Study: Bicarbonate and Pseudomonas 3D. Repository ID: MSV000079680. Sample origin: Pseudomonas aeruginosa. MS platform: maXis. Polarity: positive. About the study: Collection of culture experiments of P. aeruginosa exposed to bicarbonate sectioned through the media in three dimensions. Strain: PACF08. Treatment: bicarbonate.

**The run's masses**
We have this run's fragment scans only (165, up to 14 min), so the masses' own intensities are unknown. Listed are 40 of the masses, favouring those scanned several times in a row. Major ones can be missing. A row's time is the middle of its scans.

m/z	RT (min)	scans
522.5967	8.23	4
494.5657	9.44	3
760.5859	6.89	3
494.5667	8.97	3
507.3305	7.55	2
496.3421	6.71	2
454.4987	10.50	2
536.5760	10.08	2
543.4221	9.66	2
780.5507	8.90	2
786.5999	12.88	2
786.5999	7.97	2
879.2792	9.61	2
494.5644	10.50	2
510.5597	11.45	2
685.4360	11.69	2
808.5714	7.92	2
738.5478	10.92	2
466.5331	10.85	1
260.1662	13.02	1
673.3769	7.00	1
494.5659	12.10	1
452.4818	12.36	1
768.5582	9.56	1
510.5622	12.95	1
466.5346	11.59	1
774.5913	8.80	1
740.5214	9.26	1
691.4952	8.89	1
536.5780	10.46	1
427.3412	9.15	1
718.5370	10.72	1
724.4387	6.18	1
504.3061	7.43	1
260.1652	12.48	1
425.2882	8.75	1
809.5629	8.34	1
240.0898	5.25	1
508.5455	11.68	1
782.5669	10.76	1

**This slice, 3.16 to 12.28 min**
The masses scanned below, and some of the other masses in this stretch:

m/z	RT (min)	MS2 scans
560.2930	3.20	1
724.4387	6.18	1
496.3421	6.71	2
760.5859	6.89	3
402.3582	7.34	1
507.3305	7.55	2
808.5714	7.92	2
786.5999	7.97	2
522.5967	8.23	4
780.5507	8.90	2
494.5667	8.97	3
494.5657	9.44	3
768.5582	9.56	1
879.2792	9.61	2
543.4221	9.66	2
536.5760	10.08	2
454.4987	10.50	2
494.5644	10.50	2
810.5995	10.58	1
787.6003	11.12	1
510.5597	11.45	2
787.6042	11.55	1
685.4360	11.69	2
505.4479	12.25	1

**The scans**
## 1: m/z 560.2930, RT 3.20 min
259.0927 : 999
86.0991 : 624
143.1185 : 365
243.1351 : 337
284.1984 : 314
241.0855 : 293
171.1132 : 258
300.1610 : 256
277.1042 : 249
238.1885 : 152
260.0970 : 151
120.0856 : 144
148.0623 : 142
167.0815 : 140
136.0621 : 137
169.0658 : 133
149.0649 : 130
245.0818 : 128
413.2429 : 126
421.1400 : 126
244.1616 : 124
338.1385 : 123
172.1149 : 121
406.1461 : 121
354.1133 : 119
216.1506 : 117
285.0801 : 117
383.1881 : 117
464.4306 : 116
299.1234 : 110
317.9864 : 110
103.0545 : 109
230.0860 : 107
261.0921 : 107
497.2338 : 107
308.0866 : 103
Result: Small ions: 143.1185 C7H15N2O+, 103.0545 C8H7+.

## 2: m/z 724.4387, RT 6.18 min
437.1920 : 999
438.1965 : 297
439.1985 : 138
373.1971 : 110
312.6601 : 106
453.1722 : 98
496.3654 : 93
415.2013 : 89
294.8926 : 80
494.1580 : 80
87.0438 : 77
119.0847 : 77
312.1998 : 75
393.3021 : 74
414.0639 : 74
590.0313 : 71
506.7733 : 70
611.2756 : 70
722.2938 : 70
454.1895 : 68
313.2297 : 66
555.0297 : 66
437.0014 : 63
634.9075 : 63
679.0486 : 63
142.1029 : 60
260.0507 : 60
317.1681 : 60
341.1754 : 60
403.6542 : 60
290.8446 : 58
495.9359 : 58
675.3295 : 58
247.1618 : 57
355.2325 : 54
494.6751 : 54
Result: Tentative formulas, best first: C35H67NO12P+, score 0.12. Small ions: 87.0438 C4H7O2+.

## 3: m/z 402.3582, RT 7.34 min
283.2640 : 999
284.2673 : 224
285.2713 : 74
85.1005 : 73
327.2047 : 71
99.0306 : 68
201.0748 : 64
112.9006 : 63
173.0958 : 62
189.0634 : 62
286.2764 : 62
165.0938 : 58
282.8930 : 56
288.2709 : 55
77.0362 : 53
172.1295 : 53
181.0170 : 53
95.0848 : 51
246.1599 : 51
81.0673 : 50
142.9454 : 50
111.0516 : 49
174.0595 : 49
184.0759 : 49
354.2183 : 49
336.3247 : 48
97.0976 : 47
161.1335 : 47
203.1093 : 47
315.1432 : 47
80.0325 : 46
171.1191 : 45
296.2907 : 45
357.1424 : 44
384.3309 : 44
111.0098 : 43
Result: Ion formula probably C23H48NO4+.
Assigned peaks: 336.3247: C22H42NO+ | 283.2640: C18H35O2+ (loss of C5H13NO2) | 161.1335: C12H17+ | 95.0848: C7H11+ | 85.1005: C6H13+

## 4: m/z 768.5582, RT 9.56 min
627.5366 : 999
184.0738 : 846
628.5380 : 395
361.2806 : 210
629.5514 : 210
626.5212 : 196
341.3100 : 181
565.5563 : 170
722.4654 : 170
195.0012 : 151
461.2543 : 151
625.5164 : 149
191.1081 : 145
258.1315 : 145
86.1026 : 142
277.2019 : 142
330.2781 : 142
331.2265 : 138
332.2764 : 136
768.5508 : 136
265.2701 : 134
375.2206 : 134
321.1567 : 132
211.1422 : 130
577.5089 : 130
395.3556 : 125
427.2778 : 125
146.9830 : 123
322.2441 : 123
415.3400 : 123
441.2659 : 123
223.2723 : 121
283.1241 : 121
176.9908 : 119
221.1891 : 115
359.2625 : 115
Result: Ion formula probably C43H79NO8P+.
Assigned peaks: 768.5508: precursor | 629.5514: C41H73O4+ (loss of C2H6NO4P) | 627.5366: C41H71O4+ (loss of C2H8NO4P) | 626.5212: C37H73NO4P+ (loss of C6H6O4) | 565.5563: C37H73O3+ | 461.2543: C22H40NO7P+• | 441.2659: C23H40NO5P+• | 427.2778: C20H44O7P+ | 415.3400: C24H47O5+ | 395.3556: C28H45N+• | 359.2625: C26H33N+• | 332.2764: C18H38NO4+ | 331.2265: C21H31O3+ | 330.2781: C22H36NO+ | 321.1567: C17H23NO5+• | 277.2019: C14H29O5+ | 258.1315: C12H20NO5+ | 221.1891: C15H25O+ | 146.9830: C4H4O4P+

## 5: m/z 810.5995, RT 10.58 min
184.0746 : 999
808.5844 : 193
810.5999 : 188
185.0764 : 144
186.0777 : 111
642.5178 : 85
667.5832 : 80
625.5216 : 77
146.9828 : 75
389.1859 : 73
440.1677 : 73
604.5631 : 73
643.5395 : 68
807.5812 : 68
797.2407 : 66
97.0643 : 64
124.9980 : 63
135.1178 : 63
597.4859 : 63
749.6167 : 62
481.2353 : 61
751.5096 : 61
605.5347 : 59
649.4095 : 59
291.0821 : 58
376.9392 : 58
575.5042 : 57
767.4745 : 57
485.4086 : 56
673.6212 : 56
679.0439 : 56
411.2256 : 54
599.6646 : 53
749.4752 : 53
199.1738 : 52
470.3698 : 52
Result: Ion C46H85NO8P+, likely [M+H]+ of C46H84NO8P; structure open. Likely class: Glycerophospholipids.
Assigned peaks: 810.5999: precursor | 642.5178: C37H73NO5P+ (loss of C9H12O3) | 604.5631: C39H74NO3+ | 575.5042: C37H67O4+ | 485.4086: C29H58O3P+ | 389.1859: C22H30O4P+ | 146.9828: C4H4O4P+ | 135.1178: C10H15+ | 97.0643: C6H9O+

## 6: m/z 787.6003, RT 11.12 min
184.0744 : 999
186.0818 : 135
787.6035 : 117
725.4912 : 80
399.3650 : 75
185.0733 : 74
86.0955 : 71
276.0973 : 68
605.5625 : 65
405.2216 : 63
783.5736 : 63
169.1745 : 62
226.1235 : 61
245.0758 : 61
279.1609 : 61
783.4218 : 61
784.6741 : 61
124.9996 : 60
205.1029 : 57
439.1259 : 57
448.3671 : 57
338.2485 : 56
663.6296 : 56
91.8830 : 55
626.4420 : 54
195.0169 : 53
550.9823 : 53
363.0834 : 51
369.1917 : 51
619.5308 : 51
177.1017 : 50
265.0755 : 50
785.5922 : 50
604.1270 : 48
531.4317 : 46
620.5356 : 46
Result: Ion formula probably C43H84N2O8P+.
Assigned peaks: 787.6035: precursor | 338.2485: C23H32NO+ | 276.0973: C11H19NO5P+ | 226.1235: C15H16NO+ | 195.0169: C4H8N2O5P+ | 177.1017: C10H13N2O+ | 124.9996: C2H6O4P+ | 86.0955: C5H12N+

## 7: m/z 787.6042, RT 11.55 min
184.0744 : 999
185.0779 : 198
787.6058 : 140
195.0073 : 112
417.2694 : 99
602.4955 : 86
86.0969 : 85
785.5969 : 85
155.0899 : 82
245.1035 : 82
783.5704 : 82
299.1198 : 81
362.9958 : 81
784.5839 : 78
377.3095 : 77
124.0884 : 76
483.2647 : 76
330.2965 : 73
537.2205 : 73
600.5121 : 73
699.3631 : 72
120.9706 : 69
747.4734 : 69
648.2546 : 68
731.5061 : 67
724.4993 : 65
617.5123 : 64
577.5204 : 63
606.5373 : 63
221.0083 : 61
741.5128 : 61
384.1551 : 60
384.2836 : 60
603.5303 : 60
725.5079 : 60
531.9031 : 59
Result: Ion formula probably C44H85NO8P+. The selected precursor is its M+1 isotope peak.

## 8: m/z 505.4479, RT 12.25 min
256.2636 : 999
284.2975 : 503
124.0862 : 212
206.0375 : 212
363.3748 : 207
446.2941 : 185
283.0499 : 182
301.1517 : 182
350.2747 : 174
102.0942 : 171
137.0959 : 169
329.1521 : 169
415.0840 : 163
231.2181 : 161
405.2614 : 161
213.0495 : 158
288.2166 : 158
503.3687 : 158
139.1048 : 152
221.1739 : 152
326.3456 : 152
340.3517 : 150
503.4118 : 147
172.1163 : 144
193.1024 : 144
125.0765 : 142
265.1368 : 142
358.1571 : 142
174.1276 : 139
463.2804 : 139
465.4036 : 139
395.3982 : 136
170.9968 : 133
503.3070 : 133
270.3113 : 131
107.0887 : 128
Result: Small ions: 174.1276 C12H16N+.

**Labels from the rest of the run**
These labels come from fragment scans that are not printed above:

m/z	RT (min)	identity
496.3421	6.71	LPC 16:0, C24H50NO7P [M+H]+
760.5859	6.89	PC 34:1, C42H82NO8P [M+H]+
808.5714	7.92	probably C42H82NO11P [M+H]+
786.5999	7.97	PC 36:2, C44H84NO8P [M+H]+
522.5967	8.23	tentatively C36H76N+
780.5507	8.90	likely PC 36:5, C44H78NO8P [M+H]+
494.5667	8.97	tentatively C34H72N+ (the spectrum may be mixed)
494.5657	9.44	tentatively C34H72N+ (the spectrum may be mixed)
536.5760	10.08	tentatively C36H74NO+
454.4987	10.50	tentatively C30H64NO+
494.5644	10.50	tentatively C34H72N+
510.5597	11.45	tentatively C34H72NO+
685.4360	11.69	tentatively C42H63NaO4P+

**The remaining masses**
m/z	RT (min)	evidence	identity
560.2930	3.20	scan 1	unknown
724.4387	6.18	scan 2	unknown
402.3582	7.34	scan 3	tentatively C23H48NO4+
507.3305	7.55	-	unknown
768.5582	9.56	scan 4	tentatively C43H79NO8P+
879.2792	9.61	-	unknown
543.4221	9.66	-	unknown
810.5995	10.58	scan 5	probably C46H84NO8P [M+H]+
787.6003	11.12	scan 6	tentatively C43H84N2O8P+
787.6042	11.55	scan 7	perhaps an isotope peak of C44H85NO8P+
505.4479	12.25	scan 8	unknown